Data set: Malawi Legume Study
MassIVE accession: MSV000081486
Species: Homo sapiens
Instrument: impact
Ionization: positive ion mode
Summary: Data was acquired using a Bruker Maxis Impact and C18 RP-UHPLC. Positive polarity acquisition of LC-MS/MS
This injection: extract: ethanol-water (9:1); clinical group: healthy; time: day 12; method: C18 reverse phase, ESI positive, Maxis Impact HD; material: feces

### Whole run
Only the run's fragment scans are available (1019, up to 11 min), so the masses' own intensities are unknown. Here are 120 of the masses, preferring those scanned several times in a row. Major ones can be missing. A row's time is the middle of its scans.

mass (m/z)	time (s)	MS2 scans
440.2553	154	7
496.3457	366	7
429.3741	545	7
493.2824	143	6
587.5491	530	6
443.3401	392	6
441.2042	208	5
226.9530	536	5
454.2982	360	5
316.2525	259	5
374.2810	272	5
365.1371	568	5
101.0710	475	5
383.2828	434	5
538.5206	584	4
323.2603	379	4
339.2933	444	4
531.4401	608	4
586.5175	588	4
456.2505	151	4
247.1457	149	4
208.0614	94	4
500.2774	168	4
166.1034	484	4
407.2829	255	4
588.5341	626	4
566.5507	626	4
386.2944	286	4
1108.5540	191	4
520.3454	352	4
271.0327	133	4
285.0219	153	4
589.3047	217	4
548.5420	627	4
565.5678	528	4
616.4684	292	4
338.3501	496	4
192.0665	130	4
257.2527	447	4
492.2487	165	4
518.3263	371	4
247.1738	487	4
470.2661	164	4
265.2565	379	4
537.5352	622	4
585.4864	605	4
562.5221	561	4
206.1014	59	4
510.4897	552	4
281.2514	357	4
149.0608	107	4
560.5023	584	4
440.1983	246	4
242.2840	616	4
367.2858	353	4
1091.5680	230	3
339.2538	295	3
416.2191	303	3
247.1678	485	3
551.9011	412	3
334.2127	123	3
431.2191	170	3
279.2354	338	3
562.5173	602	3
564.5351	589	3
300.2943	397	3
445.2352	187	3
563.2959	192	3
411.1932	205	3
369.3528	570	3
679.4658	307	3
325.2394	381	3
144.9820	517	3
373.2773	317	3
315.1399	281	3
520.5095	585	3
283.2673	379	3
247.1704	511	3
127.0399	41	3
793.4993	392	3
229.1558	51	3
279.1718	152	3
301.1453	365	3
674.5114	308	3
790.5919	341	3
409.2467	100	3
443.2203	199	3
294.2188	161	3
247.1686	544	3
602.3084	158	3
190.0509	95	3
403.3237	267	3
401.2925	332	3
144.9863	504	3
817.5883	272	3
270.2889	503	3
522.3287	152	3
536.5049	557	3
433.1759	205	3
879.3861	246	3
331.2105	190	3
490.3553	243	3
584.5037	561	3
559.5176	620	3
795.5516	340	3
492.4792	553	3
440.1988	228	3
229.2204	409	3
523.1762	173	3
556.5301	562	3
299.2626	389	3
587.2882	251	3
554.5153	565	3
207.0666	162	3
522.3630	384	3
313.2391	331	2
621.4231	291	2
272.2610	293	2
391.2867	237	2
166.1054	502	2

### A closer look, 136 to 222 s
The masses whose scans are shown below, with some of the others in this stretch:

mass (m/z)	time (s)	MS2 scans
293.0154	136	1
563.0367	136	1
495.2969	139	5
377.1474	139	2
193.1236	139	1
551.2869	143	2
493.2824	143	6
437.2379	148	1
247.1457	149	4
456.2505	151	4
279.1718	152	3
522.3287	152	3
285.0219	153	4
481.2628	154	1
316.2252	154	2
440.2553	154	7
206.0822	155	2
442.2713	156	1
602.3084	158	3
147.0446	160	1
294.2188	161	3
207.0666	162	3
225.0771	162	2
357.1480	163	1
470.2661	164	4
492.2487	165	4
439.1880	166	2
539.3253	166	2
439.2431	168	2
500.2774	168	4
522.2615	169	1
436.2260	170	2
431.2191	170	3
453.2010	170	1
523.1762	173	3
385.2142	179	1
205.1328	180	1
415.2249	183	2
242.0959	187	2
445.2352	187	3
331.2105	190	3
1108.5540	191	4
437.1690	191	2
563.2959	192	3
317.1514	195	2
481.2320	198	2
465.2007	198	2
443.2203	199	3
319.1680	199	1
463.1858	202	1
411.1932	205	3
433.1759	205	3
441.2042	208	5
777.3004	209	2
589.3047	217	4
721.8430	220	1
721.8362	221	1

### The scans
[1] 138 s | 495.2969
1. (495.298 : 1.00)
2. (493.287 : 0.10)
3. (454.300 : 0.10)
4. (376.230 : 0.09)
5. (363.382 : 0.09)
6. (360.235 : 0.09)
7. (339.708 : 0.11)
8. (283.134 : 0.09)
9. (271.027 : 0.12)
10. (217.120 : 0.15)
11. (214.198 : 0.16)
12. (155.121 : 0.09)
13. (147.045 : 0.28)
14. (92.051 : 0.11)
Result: Ion formula C28H39N4O4+; adduct and structure open. A better scan would help confirm this.

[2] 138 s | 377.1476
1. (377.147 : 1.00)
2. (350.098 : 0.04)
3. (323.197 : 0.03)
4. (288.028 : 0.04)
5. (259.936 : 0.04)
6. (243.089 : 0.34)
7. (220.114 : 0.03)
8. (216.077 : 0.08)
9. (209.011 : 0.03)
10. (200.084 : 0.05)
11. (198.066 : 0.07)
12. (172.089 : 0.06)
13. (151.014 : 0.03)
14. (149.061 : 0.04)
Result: [M+H]+ of C17H20N4O6; best candidate, uncertain: Riboflavin, Cc1cc2nc3c(=O)[nH]c(=O)nc-3n(CC(O)C(O)C(O)CO)c2cc1C. Likely class: Pteridines and derivatives.
Peak assignments: 377.147 C17H21N4O6+ (precursor); 243.089 C12H11N4O2+; 220.114 C16H14N+; 216.077 C11H10N3O2+; 198.066 C11H8N3O+
Chance of each structure for C17H20N4O6 [M+H]+: Riboflavin, Cc1cc2nc3c(=O)[nH]c(=O)nc-3n(CC(O)C(O)C(O)CO)c2cc1C (58%); Cc1ccc2c(nc3c(=O)[nH]c(=O)nc-3n2CC(O)C(O)C(O)CO)c1C (10%); none of these (32%)

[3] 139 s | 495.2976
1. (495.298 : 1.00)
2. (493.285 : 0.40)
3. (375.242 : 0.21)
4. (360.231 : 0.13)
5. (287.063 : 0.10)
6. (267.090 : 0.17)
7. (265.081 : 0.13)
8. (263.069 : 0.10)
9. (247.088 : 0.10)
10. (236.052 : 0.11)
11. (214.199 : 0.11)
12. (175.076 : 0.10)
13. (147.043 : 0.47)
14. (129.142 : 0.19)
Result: Ion formula C28H39N4O4+; adduct and structure open. A better scan would help confirm this.

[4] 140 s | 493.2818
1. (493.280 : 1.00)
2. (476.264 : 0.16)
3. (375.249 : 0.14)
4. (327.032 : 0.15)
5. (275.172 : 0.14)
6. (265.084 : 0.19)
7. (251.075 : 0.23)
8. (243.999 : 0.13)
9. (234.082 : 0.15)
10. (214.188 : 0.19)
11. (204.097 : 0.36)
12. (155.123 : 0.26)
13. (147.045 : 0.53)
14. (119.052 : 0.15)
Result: Ion formula probably C28H37N4O4+. A better scan would help confirm this.

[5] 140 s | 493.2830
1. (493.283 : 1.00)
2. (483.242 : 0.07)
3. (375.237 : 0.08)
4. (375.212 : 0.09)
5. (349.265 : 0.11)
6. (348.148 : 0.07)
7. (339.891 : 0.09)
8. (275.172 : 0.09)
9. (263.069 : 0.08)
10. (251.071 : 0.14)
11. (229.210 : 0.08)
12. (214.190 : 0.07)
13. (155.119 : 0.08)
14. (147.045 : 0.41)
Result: Ion formula probably C28H37N4O4+. A better scan would help confirm this.

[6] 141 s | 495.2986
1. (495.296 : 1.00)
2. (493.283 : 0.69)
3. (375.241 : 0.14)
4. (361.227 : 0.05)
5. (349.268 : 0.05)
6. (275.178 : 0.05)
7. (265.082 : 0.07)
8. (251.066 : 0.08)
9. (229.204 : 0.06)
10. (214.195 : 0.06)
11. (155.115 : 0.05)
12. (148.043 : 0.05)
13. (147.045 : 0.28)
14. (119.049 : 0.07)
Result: Ion formula probably C28H39N4O4+. A better scan would help confirm this.

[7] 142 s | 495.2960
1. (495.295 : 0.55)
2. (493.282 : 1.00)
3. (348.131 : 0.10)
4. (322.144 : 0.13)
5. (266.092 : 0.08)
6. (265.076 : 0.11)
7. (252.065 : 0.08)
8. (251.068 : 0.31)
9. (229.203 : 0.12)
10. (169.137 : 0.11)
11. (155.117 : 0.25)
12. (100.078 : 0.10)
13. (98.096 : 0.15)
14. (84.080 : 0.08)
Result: Ion formula probably C28H39N4O4+. A better scan would help confirm this.

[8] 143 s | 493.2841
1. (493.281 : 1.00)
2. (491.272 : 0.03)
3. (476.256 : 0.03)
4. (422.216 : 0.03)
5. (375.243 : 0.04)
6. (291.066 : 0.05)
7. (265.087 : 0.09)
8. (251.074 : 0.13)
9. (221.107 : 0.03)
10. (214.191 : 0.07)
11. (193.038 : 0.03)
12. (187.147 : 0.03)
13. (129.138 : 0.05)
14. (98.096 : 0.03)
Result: Ion C28H37N4O4+, likely [M+H]+ of C28H36N4O4; structure open. A better scan would help confirm this.
Peak assignments: 493.281 C28H37N4O4+ (precursor); 476.256 C28H34N3O4+; 375.243 C25H31N2O+; 291.066 C18H11O4+; 265.087 C17H13O3+; 221.107 C15H13N2+; 214.191 C11H24N3O+; 129.138 C7H17N2+; 98.096 C6H12N+
Chance of each structure for C28H36N4O4 [M+H]+: O=C1C2c3cc(ccc3OC2c2ccc(O)cc2)C2CC(O)=NCCCN1CCCCNCCCN2 (20%); O=C1CC2NCCCNCCCCN(CCCN1)C(=O)C=Cc1ccc(O)c(c1)Oc1ccc2cc1 (11%); O=C1CC2NCCCNCCCCN(CCCN1)C(=O)C1c3c(cccc32)OC1c1ccc(O)cc1 (10%); none of these (59%)

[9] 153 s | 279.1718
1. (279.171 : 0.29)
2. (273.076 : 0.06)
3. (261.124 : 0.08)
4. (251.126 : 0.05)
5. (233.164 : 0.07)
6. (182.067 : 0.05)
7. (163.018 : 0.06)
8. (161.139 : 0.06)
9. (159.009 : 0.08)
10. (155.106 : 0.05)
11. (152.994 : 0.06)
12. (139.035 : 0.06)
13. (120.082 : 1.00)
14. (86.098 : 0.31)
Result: Ion C15H23N2O3+, likely [M+H]+ of C15H22N2O3; structure open. Likely class: Carboxylic acids and derivatives.
Peak assignments: 279.171 C15H23N2O3+ (precursor); 233.164 C14H21N2O+; 155.106 C9H15O2+; 120.082 C8H10N+

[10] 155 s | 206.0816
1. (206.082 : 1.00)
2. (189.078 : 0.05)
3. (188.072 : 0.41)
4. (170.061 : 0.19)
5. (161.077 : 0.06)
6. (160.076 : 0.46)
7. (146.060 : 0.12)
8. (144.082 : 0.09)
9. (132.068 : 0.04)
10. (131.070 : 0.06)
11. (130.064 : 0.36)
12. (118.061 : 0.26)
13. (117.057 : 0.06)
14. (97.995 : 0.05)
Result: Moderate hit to Indolelactic acid, O=C(O)C(O)Cc1c[nH]c2ccccc12; C11H11NO3 as [M+H]+. The formula is firmer than the structure. Compound class: Organoheterocyclic compounds / Indoles and derivatives.
Peak assignments: 206.082 C11H12NO3+ (precursor); 188.072 C11H10NO2+; 170.061 C11H8NO+; 160.076 C10H10NO+; 146.060 C9H8NO+; 144.082 C10H10N+; 130.064 C9H8N+

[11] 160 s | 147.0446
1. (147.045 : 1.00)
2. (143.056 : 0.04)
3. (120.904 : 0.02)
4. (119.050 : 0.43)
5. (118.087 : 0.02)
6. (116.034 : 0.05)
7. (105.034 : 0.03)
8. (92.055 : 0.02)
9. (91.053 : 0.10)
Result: Ion formula C9H7O2+; adduct and structure open. Possibly formed in the source.
Peak assignments: 147.045 C9H7O2+ (precursor); 119.050 C8H7O+; 105.034 C7H5O+; 91.053 C7H7+

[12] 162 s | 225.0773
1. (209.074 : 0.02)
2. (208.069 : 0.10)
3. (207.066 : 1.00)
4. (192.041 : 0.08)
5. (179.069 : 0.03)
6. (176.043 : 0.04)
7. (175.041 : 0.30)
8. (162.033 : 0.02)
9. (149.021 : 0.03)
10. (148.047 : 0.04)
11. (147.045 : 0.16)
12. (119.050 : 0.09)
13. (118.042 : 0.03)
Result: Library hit: Sinapic acid; C11H12O5; [M+H]+; COc1cc(C=CC(=O)O)cc(OC)c1O. Belongs to Phenylpropanoids and polyketides / Cinnamic acids and derivatives.
Peak assignments: 207.066 C11H11O4+; 179.069 C10H11O3+; 147.045 C9H7O2+ coumaroyl acylium; 119.050 C8H7O+

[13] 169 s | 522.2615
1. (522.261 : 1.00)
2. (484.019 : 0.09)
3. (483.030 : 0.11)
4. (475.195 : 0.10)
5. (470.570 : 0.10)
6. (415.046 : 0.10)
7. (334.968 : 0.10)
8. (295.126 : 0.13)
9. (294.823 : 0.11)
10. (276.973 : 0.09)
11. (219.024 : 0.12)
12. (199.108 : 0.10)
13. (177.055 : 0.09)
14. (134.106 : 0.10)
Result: Ion C27H37N3NaO6+, likely [M+Na]+ of C27H37N3O6; structure open. Another ion of the same compound would help confirm this.
Peak assignments: 522.261 C27H37N3NaO6+ (precursor); 295.126 C12H20N2NaO5+; 199.108 C9H15N2O3+; 177.055 C10H9O3+

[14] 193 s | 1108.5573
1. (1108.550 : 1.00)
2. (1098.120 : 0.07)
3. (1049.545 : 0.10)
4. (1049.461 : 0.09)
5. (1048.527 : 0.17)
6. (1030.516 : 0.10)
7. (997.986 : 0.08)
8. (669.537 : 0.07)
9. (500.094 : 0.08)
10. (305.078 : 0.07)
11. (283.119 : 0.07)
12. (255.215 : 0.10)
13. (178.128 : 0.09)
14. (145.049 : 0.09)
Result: Ion formula probably C52H86NO24+. A better scan would help confirm this.
Peak assignments: 1108.550 C52H86NO24+ (precursor); 1049.545 C51H85O22+; 1048.527 C50H82NO22+; 1030.516 C50H80NO21+; 283.119 C14H19O6+; 145.049 C6H9O4+

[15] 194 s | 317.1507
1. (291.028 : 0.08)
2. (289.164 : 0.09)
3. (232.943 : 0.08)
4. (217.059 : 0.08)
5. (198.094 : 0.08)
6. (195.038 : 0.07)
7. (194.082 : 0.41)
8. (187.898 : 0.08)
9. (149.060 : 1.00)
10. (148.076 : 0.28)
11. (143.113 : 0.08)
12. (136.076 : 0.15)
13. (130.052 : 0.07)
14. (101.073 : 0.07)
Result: Ion C17H21N2O4+, likely [M+H]+ of C17H20N2O4; structure open.
Peak assignments: 194.082 C10H12NO3+; 149.060 C9H9O2+; 148.076 C9H10NO+; 136.076 C8H10NO+

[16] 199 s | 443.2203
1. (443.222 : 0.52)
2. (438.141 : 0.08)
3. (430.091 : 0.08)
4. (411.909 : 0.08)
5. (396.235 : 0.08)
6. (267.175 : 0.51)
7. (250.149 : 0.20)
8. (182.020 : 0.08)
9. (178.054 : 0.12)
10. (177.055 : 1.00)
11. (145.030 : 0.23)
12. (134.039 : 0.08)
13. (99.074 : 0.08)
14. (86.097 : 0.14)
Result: Ion formula C24H31N2O6+; adduct and structure open. A better scan would help confirm this.
Peak assignments: 443.222 C24H31N2O6+ (precursor); 267.175 C19H23O+; 177.055 C10H9O3+; 145.030 C9H5O2+; 86.097 C5H12N+

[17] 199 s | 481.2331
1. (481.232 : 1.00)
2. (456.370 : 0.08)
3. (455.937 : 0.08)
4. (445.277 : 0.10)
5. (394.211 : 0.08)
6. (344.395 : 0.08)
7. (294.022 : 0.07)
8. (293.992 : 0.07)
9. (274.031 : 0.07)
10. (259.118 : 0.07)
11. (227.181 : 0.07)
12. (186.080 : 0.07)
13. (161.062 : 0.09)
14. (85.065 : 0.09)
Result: Ion formula probably C25H34N2NaO6+. Another ion of the same compound would help confirm this.

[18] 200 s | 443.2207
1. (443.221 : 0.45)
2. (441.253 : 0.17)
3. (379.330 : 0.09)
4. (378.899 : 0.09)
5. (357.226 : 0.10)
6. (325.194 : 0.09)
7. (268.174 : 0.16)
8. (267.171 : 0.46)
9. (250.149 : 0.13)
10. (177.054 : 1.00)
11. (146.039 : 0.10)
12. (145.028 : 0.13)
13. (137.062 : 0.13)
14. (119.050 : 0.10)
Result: Ion formula C24H31N2O6+; adduct and structure open. A better scan would help confirm this.
Peak assignments: 443.221 C24H31N2O6+ (precursor); 267.171 C14H23N2O3+; 177.054 C10H9O3+; 145.028 C9H5O2+; 119.050 C8H7O+

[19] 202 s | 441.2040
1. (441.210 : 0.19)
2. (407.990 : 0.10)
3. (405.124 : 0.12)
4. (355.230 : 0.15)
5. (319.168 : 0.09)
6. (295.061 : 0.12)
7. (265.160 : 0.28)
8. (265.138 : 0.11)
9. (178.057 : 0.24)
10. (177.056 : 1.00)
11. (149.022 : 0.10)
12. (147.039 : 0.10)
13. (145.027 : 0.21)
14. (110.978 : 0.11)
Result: Likely Diferuloyl putrescine, COc1cc(C=CC(=O)NCCCCNC(=O)C=Cc2ccc(O)c(OC)c2)ccc1O or a close isomer (C24H28N2O6, [M+H]+).
Peak assignments: 295.061 C17H11O5+; 265.160 C19H21O+; 265.138 C10H21N2O6+; 177.056 C10H9O3+; 149.022 C8H5O3+; 147.039 C4H7N2O4+
Chance of each structure for C24H28N2O6 [M+H]+: Diferuloyl putrescine, COc1cc(C=CC(=O)NCCCCNC(=O)C=Cc2ccc(O)c(OC)c2)ccc1O (47%); COc1ccc(C=CC(=O)NCCCCNC(=O)C=Cc2ccc(OC)c(O)c2)cc1O (8%); none of these (45%)

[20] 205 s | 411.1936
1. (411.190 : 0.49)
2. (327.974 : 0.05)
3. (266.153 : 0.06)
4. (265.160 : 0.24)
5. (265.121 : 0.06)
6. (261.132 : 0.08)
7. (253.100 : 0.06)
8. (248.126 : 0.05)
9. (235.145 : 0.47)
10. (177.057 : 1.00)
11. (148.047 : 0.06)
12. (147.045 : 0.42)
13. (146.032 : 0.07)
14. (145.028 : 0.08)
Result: [M+H]+ of C23H26N2O5; best candidate, uncertain: COc1cc(C=CC(=O)NCCCCNC(=O)C=Cc2ccc(O)cc2)ccc1O. Likely class: Cinnamic acids and derivatives.
Peak assignments: 411.190 C23H27N2O5+ (precursor); 266.153 C18H20NO+; 265.160 C19H21O+; 265.121 C18H17O2+; 253.100 C20H13+; 235.145 C13H19N2O2+; 147.045 C9H7O2+; 145.028 C9H5O2+
Chance of each structure for C23H26N2O5 [M+H]+: COc1cc(C=CC(=O)NCCCCNC(=O)C=Cc2ccc(O)cc2)ccc1O (67%); Coumaroyl feruloylputrescine, COc1cc(C=CC(=O)N(CCCCN)C(=O)C=Cc2ccc(O)cc2)ccc1O (4%); none of these (29%)

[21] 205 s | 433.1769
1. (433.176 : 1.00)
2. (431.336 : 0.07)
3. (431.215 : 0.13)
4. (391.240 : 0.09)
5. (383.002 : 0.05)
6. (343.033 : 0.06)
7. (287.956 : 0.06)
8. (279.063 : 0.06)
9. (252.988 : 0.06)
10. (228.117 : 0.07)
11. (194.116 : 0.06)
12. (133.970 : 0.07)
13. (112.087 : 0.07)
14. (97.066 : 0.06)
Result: Elutes with scan 20, and the two masses fit one molecule, C23H26N2O5, as [M+H]+ there and [M+Na]+ here. So this ion is probably C23H26N2NaO5+.

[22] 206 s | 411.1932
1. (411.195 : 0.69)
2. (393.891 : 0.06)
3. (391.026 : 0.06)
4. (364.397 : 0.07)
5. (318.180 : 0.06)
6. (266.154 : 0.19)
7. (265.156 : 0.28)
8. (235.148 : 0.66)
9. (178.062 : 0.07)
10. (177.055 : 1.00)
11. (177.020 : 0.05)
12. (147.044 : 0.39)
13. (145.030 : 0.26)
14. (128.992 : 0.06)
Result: Ion C23H27N2O5+, likely [M+H]+ of C23H26N2O5; structure open.
Peak assignments: 411.195 C23H27N2O5+ (precursor); 266.154 C18H20NO+; 265.156 C14H21N2O3+; 235.148 C18H19+; 177.055 C10H9O3+; 147.044 C9H7O2+; 145.030 C9H5O2+
Chance of each structure for C23H26N2O5 [M+H]+: COc1cc(C=CC(=O)NCCCCNC(=O)C=Cc2ccc(O)cc2)ccc1O (40%); Coumaroyl feruloylputrescine, COc1cc(C=CC(=O)N(CCCCN)C(=O)C=Cc2ccc(O)cc2)ccc1O (4%); none of these (56%)

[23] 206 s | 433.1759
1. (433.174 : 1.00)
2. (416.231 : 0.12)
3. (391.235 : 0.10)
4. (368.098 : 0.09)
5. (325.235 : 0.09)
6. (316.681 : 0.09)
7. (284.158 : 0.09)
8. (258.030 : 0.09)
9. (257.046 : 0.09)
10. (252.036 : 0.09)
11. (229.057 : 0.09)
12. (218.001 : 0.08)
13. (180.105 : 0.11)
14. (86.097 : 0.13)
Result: Elutes with scan 20, and the two masses fit one molecule, C23H26N2O5, as [M+H]+ there and [M+Na]+ here. The ion is then C23H26N2NaO5+.

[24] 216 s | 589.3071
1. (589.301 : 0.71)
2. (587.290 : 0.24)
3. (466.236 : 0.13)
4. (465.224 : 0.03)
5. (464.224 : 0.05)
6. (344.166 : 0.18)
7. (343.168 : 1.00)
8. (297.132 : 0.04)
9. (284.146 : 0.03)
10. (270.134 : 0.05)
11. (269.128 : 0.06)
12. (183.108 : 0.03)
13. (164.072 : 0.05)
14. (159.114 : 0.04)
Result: [M+H]+ of C33H40N4O6; best candidate, uncertain: C=CC1=C(C)C(CC2=NC(=Cc3[nH]c(CC4NC(=O)C(C)=C4CC)c(C)c3CCC(=O)O)C(CCC(=O)O)=C2C)NC1=O. Likely class: Tetrapyrroles and derivatives.
Peak assignments: 589.301 C33H41N4O6+ (precursor); 464.224 C31H30NO3+; 344.166 C23H22NO2+; 343.168 C24H23O2+; 270.134 C13H20NO5+; 269.128 C16H17N2O2+
Chance of each structure for C33H40N4O6 [M+H]+: C=CC1=C(C)C(CC2=NC(=Cc3[nH]c(CC4NC(=O)C(C)=C4CC)c(C)c3CCC(=O)O)C(CCC(=O)O)=C2C)NC1=O (56%); none of these (44%)

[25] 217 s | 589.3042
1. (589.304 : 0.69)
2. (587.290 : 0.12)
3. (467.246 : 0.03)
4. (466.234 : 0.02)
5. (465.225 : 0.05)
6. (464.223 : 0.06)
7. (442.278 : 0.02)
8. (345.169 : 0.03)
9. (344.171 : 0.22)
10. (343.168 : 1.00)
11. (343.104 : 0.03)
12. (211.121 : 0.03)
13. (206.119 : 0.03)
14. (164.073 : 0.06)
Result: [M+H]+ of C33H40N4O6; best candidate, uncertain: C=CC1=C(C)C(CC2=NC(=Cc3[nH]c(CC4NC(=O)C(C)=C4CC)c(C)c3CCC(=O)O)C(CCC(=O)O)=C2C)NC1=O. Likely class: Tetrapyrroles and derivatives.
Peak assignments: 589.304 C33H41N4O6+ (precursor); 465.225 C28H33O6+; 464.223 C31H30NO3+
Chance of each structure for C33H40N4O6 [M+H]+: C=CC1=C(C)C(CC2=NC(=Cc3[nH]c(CC4NC(=O)C(C)=C4CC)c(C)c3CCC(=O)O)C(CCC(=O)O)=C2C)NC1=O (59%); none of these (41%)

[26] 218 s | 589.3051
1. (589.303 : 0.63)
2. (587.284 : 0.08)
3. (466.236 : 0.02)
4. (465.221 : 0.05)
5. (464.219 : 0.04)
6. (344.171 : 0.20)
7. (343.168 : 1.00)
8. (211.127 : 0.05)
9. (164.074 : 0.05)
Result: [M+H]+ of C33H40N4O6; best candidate, uncertain: C=CC1=C(C)C(CC2=NC(=Cc3[nH]c(CC4NC(=O)C(C)=C4CC)c(C)c3CCC(=O)O)C(CCC(=O)O)=C2C)NC1=O. Likely class: Tetrapyrroles and derivatives.
Peak assignments: 589.303 C33H41N4O6+ (precursor); 465.221 C30H29N2O3+
Chance of each structure for C33H40N4O6 [M+H]+: C=CC1=C(C)C(CC2=NC(=Cc3[nH]c(CC4NC(=O)C(C)=C4CC)c(C)c3CCC(=O)O)C(CCC(=O)O)=C2C)NC1=O (59%); none of these (41%)

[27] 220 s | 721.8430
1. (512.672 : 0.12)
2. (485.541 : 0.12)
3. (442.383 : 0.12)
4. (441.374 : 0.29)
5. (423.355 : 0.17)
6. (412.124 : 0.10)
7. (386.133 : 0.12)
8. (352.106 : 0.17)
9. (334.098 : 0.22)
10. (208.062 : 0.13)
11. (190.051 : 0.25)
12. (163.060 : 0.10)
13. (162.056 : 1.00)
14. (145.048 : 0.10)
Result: No confident formula. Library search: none.

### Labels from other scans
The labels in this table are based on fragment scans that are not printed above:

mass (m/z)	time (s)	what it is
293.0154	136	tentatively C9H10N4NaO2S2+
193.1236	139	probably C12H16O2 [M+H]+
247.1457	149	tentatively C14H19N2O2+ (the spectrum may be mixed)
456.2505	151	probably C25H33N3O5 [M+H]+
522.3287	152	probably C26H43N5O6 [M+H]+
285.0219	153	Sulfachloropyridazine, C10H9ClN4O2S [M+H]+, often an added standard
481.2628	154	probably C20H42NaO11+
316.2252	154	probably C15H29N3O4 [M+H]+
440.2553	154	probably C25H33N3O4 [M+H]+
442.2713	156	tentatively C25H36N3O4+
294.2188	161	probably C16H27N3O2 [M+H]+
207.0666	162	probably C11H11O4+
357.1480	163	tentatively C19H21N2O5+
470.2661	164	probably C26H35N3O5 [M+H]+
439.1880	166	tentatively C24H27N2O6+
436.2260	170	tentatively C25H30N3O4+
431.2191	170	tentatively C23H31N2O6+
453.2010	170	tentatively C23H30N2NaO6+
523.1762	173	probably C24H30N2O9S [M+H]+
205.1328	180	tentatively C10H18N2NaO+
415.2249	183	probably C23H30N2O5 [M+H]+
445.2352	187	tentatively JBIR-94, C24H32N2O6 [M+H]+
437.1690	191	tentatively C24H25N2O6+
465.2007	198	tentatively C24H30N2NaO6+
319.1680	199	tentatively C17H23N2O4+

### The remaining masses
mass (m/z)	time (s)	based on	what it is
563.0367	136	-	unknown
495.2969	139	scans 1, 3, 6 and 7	probably C28H39N4O4+
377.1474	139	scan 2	tentatively Riboflavin, C17H20N4O6 [M+H]+
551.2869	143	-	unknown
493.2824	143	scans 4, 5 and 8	probably C28H36N4O4 [M+H]+
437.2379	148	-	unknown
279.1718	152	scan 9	probably C15H22N2O3 [M+H]+
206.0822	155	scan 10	tentatively Indolelactic acid or an isomer, C11H11NO3 [M+H]+
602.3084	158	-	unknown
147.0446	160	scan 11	C9H7O2+
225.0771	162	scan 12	putatively Sinapic acid, C11H12O5 [M+H]+
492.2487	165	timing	probably [M+Na]+ of the molecule that gives 470.2661 (C26H35N3O5)
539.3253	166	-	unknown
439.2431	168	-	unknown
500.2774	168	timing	probably [M+H]+ of the molecule that gives 522.2615 (C27H37N3O6)
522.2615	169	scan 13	probably C27H37N3O6 [M+Na]+
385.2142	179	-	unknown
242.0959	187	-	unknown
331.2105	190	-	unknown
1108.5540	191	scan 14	tentatively C52H86NO24+
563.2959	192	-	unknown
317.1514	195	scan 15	probably C17H20N2O4 [M+H]+
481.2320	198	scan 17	tentatively C25H34N2NaO6+
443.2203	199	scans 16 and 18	probably C24H31N2O6+
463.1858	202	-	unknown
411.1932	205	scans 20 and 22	tentatively COc1cc(C=CC(=O)NCCCCNC(=O)C=Cc2ccc(O)cc2)ccc1O, C23H26N2O5 [M+H]+
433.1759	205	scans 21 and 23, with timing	probably [M+Na]+ of the molecule that gives 411.1932 (C23H26N2O5)
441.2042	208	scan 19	likely Diferuloyl putrescine or an isomer, C24H28N2O6 [M+H]+
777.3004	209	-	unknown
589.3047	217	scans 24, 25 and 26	tentatively C=CC1=C(C)C(CC2=NC(=Cc3[nH]c(CC4NC(=O)C(C)=C4CC)c(C)c3CCC(=O)O)C(CCC(=O)O)=C2C)NC1=O, C33H40N4O6 [M+H]+
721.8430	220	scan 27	unknown
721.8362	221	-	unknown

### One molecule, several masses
- At 164 s, 2 masses probably come from one molecule, C26H35N3O5: 470.2661 [M+H]+ and 492.2487 [M+Na]+.
- At 169 s, 2 masses probably come from one molecule, C27H37N3O6: 522.2615 [M+Na]+ and 500.2774 [M+H]+.
- At 205 s, 2 masses probably come from one molecule, tentatively COc1cc(C=CC(=O)NCCCCNC(=O)C=Cc2ccc(O)cc2)ccc1O (C23H26N2O5): 411.1932 [M+H]+ and 433.1759 [M+Na]+.